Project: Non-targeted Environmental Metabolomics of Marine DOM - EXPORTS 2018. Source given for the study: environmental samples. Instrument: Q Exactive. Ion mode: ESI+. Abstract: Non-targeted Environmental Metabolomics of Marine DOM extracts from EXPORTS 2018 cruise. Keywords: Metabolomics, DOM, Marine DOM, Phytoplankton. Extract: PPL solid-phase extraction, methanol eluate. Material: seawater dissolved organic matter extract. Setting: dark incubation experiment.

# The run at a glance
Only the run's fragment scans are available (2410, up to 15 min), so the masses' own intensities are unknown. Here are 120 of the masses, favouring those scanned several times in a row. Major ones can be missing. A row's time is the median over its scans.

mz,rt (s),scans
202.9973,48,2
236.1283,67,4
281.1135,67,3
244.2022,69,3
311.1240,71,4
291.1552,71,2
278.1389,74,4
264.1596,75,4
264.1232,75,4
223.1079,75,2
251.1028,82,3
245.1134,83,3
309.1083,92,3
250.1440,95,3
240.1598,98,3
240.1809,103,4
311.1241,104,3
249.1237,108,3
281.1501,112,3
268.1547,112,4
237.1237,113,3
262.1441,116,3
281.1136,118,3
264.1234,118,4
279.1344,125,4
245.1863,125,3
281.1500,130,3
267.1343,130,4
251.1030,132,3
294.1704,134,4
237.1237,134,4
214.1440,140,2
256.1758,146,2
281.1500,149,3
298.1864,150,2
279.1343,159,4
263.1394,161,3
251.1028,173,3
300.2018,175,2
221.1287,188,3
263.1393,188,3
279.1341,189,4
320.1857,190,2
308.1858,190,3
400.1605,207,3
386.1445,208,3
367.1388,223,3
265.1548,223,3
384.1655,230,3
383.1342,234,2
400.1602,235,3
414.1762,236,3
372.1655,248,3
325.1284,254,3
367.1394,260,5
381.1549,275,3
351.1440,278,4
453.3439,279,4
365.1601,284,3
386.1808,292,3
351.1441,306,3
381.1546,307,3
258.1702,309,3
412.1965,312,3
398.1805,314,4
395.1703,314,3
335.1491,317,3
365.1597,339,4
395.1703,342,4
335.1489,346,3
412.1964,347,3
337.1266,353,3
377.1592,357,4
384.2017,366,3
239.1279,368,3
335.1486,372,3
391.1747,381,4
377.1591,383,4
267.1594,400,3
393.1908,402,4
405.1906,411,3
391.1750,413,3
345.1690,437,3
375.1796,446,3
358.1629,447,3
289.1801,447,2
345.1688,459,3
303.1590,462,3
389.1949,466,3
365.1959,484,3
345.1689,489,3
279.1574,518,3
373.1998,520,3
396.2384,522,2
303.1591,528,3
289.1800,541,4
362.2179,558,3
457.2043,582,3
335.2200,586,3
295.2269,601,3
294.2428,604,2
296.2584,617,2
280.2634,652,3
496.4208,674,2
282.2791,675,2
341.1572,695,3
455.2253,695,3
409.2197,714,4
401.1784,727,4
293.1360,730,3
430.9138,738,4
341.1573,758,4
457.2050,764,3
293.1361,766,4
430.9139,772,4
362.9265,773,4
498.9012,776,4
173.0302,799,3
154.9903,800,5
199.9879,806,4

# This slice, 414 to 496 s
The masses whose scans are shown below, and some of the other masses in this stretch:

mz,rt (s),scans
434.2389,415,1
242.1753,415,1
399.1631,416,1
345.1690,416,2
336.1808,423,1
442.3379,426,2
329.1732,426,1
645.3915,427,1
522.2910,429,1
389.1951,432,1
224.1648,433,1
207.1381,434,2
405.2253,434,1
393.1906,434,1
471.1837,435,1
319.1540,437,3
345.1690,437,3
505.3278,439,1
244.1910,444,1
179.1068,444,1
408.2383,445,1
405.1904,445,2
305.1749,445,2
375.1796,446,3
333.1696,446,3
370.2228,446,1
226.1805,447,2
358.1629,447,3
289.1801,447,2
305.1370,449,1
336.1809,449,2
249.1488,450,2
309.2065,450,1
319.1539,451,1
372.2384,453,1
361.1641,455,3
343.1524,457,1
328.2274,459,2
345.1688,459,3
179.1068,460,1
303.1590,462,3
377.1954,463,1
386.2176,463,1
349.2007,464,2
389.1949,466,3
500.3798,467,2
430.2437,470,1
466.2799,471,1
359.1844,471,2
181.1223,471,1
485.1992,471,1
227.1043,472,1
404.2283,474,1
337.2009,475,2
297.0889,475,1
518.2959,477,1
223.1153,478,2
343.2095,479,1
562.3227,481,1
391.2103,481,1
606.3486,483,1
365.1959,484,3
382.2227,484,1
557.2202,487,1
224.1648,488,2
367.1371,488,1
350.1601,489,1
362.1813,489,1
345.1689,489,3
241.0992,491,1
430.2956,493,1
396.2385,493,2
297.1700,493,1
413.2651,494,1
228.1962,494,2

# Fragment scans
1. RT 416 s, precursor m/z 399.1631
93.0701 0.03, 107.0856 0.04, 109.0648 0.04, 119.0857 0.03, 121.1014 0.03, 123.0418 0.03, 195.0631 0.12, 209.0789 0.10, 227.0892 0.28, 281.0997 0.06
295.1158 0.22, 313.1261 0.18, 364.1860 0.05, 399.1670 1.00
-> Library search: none. Formula candidates: C17H28NaO9+, score 0.31. Small ions: 119.0857 C9H11+, 109.0648 C7H9O+, 107.0856 C8H11+, 93.0701 C7H9+.

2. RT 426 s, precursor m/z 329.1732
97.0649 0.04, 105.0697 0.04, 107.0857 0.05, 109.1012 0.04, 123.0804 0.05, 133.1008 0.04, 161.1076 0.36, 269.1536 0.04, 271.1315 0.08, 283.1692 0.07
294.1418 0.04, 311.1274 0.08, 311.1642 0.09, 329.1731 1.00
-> Ion formula C18H26NaO4+; adduct and structure open. This ion alone may not settle the call.

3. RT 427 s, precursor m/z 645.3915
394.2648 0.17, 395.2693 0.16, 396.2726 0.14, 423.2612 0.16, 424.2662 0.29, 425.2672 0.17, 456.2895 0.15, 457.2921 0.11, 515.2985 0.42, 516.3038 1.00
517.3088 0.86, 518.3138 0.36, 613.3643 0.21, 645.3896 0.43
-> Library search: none. Formula: undetermined. Losses from the precursor: CH4O to 613.3643.

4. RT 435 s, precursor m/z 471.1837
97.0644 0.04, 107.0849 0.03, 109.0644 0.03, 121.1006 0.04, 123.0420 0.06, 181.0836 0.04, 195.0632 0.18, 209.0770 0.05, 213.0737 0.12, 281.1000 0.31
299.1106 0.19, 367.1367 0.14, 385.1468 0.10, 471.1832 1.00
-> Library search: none. Formula: undetermined.

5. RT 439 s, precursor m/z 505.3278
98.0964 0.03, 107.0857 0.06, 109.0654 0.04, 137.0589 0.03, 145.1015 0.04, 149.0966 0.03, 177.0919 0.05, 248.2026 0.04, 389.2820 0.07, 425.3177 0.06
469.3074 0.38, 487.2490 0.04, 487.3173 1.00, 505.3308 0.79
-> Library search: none. Formula: undetermined. Losses from the precursor: H2O to 487.3173, 2 H2O to 469.3074. Small ions: 107.0857 C8H11+.

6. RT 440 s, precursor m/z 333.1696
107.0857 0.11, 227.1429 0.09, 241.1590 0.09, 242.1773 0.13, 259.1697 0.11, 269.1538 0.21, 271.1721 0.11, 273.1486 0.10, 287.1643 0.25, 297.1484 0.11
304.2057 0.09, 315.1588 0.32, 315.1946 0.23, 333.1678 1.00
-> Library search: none. Formula: undetermined. Losses from the precursor: H2O to 315.1588, CH2O2 to 287.1643, CH2O2 + H2O to 269.1538, C2H2O3 to 259.1697. Small ions: 107.0857 C8H11+.

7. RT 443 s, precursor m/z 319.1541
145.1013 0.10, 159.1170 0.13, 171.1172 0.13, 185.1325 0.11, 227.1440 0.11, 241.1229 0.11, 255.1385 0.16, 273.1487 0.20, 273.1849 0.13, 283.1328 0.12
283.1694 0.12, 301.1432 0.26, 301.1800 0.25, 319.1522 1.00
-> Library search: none. Formula: undetermined. Losses from the precursor: H2O to 301.1432, 2 H2O to 283.1328, CH2O2 to 273.1487, CH2O2 + H2O to 255.1385. Small ions: 171.1172 C13H15+, 159.1170 C12H15+, 145.1013 C11H13+.

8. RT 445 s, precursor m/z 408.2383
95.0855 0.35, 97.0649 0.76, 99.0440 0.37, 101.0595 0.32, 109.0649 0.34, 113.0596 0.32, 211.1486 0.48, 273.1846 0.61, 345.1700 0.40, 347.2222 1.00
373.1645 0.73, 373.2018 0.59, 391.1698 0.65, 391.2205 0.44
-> Ion C22H34NO6+, likely [M+NH4]+ of C22H30O6; structure open.
Peak assignments: 95.0855 = C7H11+; 97.0649 = C6H9O+; 99.0440 = C5H7O2+; 101.0595 = C5H9O2+; 109.0649 = C7H9O+; 113.0596 = C6H9O2+; 211.1486 = C16H19+; 273.1846 = C18H25O2+; 345.1700 = C20H25O5+; 347.2222 = C21H31O4+; 373.2018 = C22H29O5+

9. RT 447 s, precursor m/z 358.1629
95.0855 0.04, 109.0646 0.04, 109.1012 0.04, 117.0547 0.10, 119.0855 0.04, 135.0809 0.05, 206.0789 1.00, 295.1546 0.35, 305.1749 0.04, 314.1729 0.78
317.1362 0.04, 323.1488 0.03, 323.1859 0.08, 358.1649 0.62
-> Ion C18H25NNaO5+, likely [M+Na]+ of C18H25NO5; structure open.
Peak assignments: 117.0547 = C5H9O3+; 135.0809 = C9H11O+; 206.0789 = C9H13NNaO3+; 295.1546 = C16H23O5+; 305.1749 = C18H25O4+; 314.1729 = C17H25NNaO3+; 317.1362 = C16H22NaO5+; 358.1649 = precursor

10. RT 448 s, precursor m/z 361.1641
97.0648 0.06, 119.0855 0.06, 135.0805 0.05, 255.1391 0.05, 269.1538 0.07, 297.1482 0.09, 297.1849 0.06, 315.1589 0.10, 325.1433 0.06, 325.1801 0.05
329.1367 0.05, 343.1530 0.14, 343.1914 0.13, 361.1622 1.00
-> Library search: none. Formula: undetermined. Losses from the precursor: H2O to 343.1530, 2 H2O to 325.1433, CH2O2 to 315.1589, CH2O2 + H2O to 297.1482. Small ions: 135.0805 C9H11O+, 119.0855 C9H11+, 97.0648 C6H9O+.

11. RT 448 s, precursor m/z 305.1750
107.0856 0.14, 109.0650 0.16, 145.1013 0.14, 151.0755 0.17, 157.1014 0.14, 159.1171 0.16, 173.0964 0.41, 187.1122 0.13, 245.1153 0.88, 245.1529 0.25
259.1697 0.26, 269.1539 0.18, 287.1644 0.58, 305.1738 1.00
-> Ion formula C18H25O4+; adduct and structure open.
Peak assignments: 107.0856 = C8H11+; 109.0650 = C7H9O+; 145.1013 = C11H13+; 151.0755 = C9H11O2+; 157.1014 = C12H13+; 159.1171 = C12H15+; 173.0964 = C12H13O+; 187.1122 = C13H15O+; 245.1529 = C16H21O2+; 259.1697 = C17H23O2+; 269.1539 = C18H21O2+; 287.1644 = C18H23O3+; 305.1738 = precursor

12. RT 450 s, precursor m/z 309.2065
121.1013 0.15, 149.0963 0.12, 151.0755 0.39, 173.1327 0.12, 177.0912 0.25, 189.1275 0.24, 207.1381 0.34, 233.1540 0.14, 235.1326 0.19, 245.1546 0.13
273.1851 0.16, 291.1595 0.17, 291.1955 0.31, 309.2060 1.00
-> Best ion formula, uncertain: C18H29O4+. This scan alone may not settle the call.
Peak assignments: 149.0963 = C10H13O+; 151.0755 = C9H11O2+; 173.1327 = C13H17+; 177.0912 = C11H13O2+; 189.1275 = C13H17O+; 207.1381 = C13H19O2+; 233.1540 = C15H21O2+; 235.1326 = C14H19O3+; 245.1546 = C16H21O2+; 273.1851 = C18H25O2+; 291.1955 = C18H27O3+; 309.2060 = precursor

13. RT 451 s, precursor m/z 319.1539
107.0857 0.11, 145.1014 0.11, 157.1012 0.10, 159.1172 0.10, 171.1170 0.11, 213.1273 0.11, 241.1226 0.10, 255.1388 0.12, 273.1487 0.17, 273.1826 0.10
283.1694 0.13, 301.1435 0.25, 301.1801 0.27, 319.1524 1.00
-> Ion formula C18H23O5+; adduct and structure open.
Peak assignments: 107.0857 = C8H11+; 145.1014 = C11H13+; 157.1012 = C12H13+; 159.1172 = C12H15+; 171.1170 = C13H15+; 213.1273 = C15H17O+; 241.1226 = C16H17O2+; 255.1388 = C17H19O2+; 273.1487 = C17H21O3+; 301.1435 = C18H21O4+; 319.1524 = precursor

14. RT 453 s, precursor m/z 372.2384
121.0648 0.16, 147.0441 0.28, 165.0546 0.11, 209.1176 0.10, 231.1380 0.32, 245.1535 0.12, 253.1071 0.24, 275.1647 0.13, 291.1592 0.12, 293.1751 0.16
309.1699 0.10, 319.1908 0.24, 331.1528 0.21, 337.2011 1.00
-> Ion C19H34NO6+, likely [M+NH4]+ of C19H30O6; structure open. Class: Organooxygen compounds.
Peak assignments: 121.0648 = C8H9O+; 147.0441 = C9H7O2+; 165.0546 = C9H9O3+; 209.1176 = C12H17O3+; 245.1535 = C16H21O2+; 275.1647 = C17H23O3+; 291.1592 = C17H23O4+; 293.1751 = C17H25O4+; 309.1699 = C17H25O5+; 319.1908 = C19H27O4+; 337.2011 = C19H29O5+

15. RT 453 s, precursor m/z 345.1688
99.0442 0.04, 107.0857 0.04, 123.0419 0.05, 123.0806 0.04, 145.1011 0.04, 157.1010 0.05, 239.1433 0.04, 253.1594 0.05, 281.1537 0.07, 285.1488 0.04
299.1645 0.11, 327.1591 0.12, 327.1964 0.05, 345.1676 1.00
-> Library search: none. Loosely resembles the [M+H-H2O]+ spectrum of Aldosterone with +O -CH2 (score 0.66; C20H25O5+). Formula candidates: C20H25O5+, score 0.86. Under C20H25O5+: fragments: 327.1591 C20H23O4+, 299.1645 C19H23O3+, 285.1488 C18H21O3+, 281.1537 C19H21O2+, 253.1594 C18H21O+, 239.1433 C17H19O+, 157.1010 C12H13+, 145.1011 C11H13+, 107.0857 C8H11+, 99.0442 C5H7O2+. Losses from the precursor: H2O to 327.1591, CH2O2 to 299.1645, C2H4O2 to 285.1488, CH2O2 + H2O to 281.1537.

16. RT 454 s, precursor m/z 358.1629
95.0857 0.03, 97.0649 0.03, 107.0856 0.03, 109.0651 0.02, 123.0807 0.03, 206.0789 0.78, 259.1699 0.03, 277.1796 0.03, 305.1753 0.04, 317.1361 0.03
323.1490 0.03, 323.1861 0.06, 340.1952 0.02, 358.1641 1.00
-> Best ion formula, uncertain: C18H25NNaO5+. This scan alone may not settle the call.
Candidates for C18H25NO5 [M+Na]+, with the chance of each: 2-[3-(4-ethoxycarbonylanilino)-3-oxopropyl]hexanoic acid, CCCCC(CCC(=O)Nc1ccc(C(=O)OCC)cc1)C(=O)O (0.15); other (0.85)
Peak assignments: 206.0789 = C9H13NNaO3+; 277.1796 = C17H25O3+; 305.1753 = C18H25O4+; 358.1641 = precursor

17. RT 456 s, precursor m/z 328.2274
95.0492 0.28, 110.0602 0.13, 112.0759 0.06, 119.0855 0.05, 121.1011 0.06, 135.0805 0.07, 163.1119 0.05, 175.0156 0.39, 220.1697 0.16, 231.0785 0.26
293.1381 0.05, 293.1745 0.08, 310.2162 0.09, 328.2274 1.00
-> Ion formula C21H30NO2+; adduct and structure open.
Peak assignments: 95.0492 = C6H7O+; 110.0602 = C6H8NO+; 112.0759 = C6H10NO+; 119.0855 = C9H11+; 135.0805 = C9H11O+; 163.1119 = C11H15O+; 220.1697 = C14H22NO+; 310.2162 = C21H28NO+; 328.2274 = precursor

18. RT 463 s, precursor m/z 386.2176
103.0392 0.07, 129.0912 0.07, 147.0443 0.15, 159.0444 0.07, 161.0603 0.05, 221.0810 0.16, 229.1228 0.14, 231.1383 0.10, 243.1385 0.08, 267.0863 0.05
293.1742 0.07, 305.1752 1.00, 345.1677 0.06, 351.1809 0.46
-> Best ion formula, uncertain: C19H32NO7+.
Peak assignments: 103.0392 = C4H7O3+; 129.0912 = C7H13O2+; 147.0443 = C9H7O2+; 159.0444 = C10H7O2+; 161.0603 = C10H9O2+; 243.1385 = C16H19O2+; 293.1742 = C17H25O4+; 305.1752 = C18H25O4+; 351.1809 = C19H27O6+

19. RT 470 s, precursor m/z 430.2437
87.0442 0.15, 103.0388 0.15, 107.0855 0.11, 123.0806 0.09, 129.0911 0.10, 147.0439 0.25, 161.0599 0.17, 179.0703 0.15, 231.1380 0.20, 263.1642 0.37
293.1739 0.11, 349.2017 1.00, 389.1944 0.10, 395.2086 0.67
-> Ion C21H36NO8+, likely [M+NH4]+ of C21H32O8; structure open.
Peak assignments: 87.0442 = C4H7O2+; 103.0388 = C4H7O3+; 107.0855 = C8H11+; 129.0911 = C7H13O2+; 147.0439 = C9H7O2+; 161.0599 = C10H9O2+; 179.0703 = C10H11O3+; 231.1380 = C15H19O2+; 263.1642 = C16H23O3+; 293.1739 = C17H25O4+; 349.2017 = C20H29O5+

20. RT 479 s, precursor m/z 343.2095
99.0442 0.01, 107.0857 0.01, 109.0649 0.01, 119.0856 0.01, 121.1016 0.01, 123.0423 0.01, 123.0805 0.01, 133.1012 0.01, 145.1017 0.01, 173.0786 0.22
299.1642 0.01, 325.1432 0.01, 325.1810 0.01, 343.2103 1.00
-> Best ion formula, uncertain: C16H32NaO6+.
Peak assignments: 173.0786 = C6H14NaO4+; 343.2103 = precursor

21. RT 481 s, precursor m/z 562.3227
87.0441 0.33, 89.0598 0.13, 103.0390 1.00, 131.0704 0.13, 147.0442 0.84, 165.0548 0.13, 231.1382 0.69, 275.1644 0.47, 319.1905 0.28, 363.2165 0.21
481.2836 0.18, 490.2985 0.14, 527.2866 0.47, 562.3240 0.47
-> Ion C27H48NO11+, likely [M+NH4]+ of C27H44O11; structure open.
Peak assignments: 87.0441 = C4H7O2+; 89.0598 = C4H9O2+; 103.0390 = C4H7O3+; 131.0704 = C6H11O3+; 147.0442 = C9H7O2+; 165.0548 = C9H9O3+; 231.1382 = C15H19O2+; 275.1644 = C17H23O3+; 527.2866 = C27H43O10+; 562.3240 = precursor

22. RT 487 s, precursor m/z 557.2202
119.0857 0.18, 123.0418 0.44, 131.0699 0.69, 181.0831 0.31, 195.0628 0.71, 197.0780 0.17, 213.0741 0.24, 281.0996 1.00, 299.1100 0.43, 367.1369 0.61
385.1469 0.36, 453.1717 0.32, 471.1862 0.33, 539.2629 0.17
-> Best ion formula, uncertain: C24H38NaO13+.
Peak assignments: 119.0857 = C9H11+; 123.0418 = C5H8NaO2+; 131.0699 = C6H11O3+; 181.0831 = C8H14NaO3+; 195.0628 = C8H12NaO4+; 197.0780 = C8H14NaO4+; 213.0741 = C8H14NaO5+; 281.0996 = C12H18NaO6+; 299.1100 = C12H20NaO7+; 367.1369 = C16H24NaO8+; 385.1469 = C16H26NaO9+; 471.1862 = C22H31O11+

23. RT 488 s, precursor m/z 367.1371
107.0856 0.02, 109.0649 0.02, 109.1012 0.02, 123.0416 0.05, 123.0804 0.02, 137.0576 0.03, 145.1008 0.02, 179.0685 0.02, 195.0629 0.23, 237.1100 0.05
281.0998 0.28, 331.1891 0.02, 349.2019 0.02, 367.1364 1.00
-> Ion formula C16H24NaO8+; adduct and structure open.
Peak assignments: 107.0856 = C8H11+; 109.0649 = C7H9O+; 109.1012 = C8H13+; 123.0416 = C5H8NaO2+; 137.0576 = C6H10NaO2+; 145.1008 = C11H13+; 179.0685 = C8H12NaO3+; 195.0629 = C8H12NaO4+; 237.1100 = C11H18NaO4+; 281.0998 = C12H18NaO6+; 367.1364 = precursor

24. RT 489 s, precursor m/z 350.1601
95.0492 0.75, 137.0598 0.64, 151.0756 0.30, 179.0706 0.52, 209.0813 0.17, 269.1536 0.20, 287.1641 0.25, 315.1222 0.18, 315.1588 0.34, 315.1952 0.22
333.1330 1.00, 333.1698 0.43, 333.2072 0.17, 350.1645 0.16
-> Ion C18H24NO6+, likely [M+NH4]+ of C18H20O6; structure open.
Peak assignments: 95.0492 = C6H7O+; 137.0598 = C8H9O2+; 151.0756 = C9H11O2+; 179.0706 = C10H11O3+; 209.0813 = C11H13O4+; 315.1222 = C18H19O5+; 333.1330 = C18H21O6+

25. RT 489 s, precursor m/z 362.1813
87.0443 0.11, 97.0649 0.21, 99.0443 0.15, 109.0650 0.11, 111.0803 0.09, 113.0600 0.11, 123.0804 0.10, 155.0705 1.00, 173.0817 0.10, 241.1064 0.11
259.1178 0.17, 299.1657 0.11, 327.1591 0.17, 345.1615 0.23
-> Ion C16H28NO8+, likely [M+NH4]+ of C16H24O8; structure open.
Candidates for C16H24O8 [M+NH4]+, with the chance of each: CC1CC(=O)OC(C)CC(=O)OC(C)CC(=O)OC(C)CC(=O)O1 (0.53); other (0.47)
Peak assignments: 87.0443 = C4H7O2+; 97.0649 = C6H9O+; 99.0443 = C5H7O2+; 109.0650 = C7H9O+; 111.0803 = C7H11O+; 113.0600 = C6H9O2+; 155.0705 = C8H11O3+; 173.0817 = C8H13O4+; 241.1064 = C12H17O5+; 259.1178 = C12H19O6+

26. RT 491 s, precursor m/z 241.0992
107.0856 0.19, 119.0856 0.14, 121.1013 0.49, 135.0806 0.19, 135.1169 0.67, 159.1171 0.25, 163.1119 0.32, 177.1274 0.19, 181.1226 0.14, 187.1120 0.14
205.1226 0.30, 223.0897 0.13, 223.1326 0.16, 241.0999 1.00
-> Ion formula C13H18ClO2+; adduct and structure open.
Peak assignments: 107.0856 = C8H11+; 119.0856 = C9H11+; 135.0806 = C9H11O+; 135.1169 = C10H15+; 159.1171 = C12H15+; 163.1119 = C11H15O+; 177.1274 = C12H17O+; 181.1226 = C11H17O2+; 187.1120 = C13H15O+; 205.1226 = C13H17O2+; 241.0999 = precursor

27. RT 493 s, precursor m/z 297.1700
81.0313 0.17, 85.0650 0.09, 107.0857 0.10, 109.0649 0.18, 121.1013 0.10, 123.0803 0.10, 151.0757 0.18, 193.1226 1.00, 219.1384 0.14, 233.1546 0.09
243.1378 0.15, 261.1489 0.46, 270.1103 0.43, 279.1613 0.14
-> Ion formula C16H25O5+; adduct and structure open.
Peak assignments: 85.0650 = C5H9O+; 107.0857 = C8H11+; 109.0649 = C7H9O+; 151.0757 = C9H11O2+; 193.1226 = C12H17O2+; 219.1384 = C14H19O2+; 233.1546 = C15H21O2+; 243.1378 = C16H19O2+; 261.1489 = C16H21O3+

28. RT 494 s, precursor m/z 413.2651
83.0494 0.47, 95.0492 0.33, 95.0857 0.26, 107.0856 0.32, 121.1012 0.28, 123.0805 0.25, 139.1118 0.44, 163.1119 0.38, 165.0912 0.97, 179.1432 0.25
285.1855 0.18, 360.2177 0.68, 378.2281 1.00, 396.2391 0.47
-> Ion formula C21H37N2O6+; adduct and structure open.
Peak assignments: 83.0494 = C5H7O+; 95.0492 = C6H7O+; 95.0857 = C7H11+; 107.0856 = C8H11+; 139.1118 = C9H15O+; 163.1119 = C11H15O+; 165.0912 = C10H13O2+; 179.1432 = C12H19O+; 285.1855 = C19H25O2+; 360.2177 = C21H30NO4+; 378.2281 = C21H32NO5+; 396.2391 = C21H34NO6+

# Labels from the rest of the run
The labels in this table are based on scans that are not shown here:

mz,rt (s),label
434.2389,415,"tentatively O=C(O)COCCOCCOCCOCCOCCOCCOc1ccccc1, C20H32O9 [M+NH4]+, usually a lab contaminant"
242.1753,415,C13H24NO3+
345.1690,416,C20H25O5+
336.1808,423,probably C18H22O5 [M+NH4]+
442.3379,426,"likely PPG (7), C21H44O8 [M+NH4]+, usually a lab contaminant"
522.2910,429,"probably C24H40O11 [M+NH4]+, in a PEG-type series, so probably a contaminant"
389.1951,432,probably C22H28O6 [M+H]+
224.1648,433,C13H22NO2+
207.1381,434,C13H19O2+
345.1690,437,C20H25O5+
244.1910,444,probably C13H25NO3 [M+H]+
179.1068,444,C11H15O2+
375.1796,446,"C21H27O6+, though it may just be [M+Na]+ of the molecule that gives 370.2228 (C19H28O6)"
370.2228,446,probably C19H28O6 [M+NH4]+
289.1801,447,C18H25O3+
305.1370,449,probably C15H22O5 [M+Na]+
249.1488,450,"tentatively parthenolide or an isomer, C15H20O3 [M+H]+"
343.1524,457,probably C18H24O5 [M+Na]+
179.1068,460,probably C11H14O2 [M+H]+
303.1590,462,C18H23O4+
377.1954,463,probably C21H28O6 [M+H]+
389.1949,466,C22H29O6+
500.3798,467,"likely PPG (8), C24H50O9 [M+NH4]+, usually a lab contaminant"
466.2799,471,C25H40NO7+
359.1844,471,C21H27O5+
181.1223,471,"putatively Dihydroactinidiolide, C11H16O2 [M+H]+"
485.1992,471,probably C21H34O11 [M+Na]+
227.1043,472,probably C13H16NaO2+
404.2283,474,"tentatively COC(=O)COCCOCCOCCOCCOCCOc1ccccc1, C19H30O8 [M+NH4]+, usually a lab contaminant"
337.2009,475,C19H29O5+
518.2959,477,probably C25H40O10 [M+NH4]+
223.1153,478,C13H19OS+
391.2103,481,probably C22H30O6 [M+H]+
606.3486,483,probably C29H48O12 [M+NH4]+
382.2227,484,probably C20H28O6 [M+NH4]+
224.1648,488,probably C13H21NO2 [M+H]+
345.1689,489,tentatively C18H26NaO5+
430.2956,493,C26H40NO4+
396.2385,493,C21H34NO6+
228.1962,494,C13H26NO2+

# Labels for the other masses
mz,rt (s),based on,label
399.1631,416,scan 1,no label
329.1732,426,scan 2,probably C18H26NaO4+
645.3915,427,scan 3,no label
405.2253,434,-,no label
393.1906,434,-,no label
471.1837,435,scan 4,no label
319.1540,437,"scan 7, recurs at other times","no label (perhaps background, or a peak's tail)"
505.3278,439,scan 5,no label
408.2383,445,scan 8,probably C22H30O6 [M+NH4]+
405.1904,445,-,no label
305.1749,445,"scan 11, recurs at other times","C18H25O4+ (perhaps background, or a peak's tail)"
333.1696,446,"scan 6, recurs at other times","no label (perhaps background, or a peak's tail)"
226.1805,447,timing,probably [M+H-H2O]+ of the molecule that gives 244.1910 (C13H25NO3)
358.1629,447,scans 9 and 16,probably C18H25NO5 [M+Na]+
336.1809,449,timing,probably [M+H]+ of the molecule that gives 358.1629 (C18H25NO5)
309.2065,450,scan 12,tentatively C18H29O4+
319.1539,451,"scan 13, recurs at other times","C18H23O5+ (perhaps background, or a peak's tail)"
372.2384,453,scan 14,probably C19H30O6 [M+NH4]+
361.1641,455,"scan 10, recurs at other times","no label (perhaps background, or a peak's tail)"
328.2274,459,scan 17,C21H30NO2+
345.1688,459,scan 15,no label
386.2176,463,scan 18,tentatively C19H32NO7+
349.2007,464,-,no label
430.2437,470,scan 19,probably C21H32O8 [M+NH4]+
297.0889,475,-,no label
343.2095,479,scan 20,tentatively C16H32NaO6+
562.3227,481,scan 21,probably C27H44O11 [M+NH4]+
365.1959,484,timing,probably [M+H]+ of the molecule that gives 382.2227 (C20H28O6)
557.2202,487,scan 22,tentatively C24H38NaO13+
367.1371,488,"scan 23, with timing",probably [M+Na]+ of the molecule that gives 362.1813 (C16H24O8)
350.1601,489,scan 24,probably C18H20O6 [M+NH4]+
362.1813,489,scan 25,probably C16H24O8 [M+NH4]+
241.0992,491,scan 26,C13H18ClO2+
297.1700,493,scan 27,C16H25O5+
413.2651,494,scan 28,C21H37N2O6+

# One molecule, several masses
- At 444 s, 2 masses probably come from one molecule, C13H25NO3: 244.1910 [M+H]+ and 226.1805 [M+H-H2O]+.
- At 447 s, 2 masses probably come from one molecule, C18H25NO5: 358.1629 [M+Na]+ and 336.1809 [M+H]+.
- At 484 s, 2 masses probably come from one molecule, C20H28O6: 382.2227 [M+NH4]+ and 365.1959 [M+H]+.
- At 489 s, 2 masses probably come from one molecule, C16H24O8: 362.1813 [M+NH4]+ and 367.1371 [M+Na]+.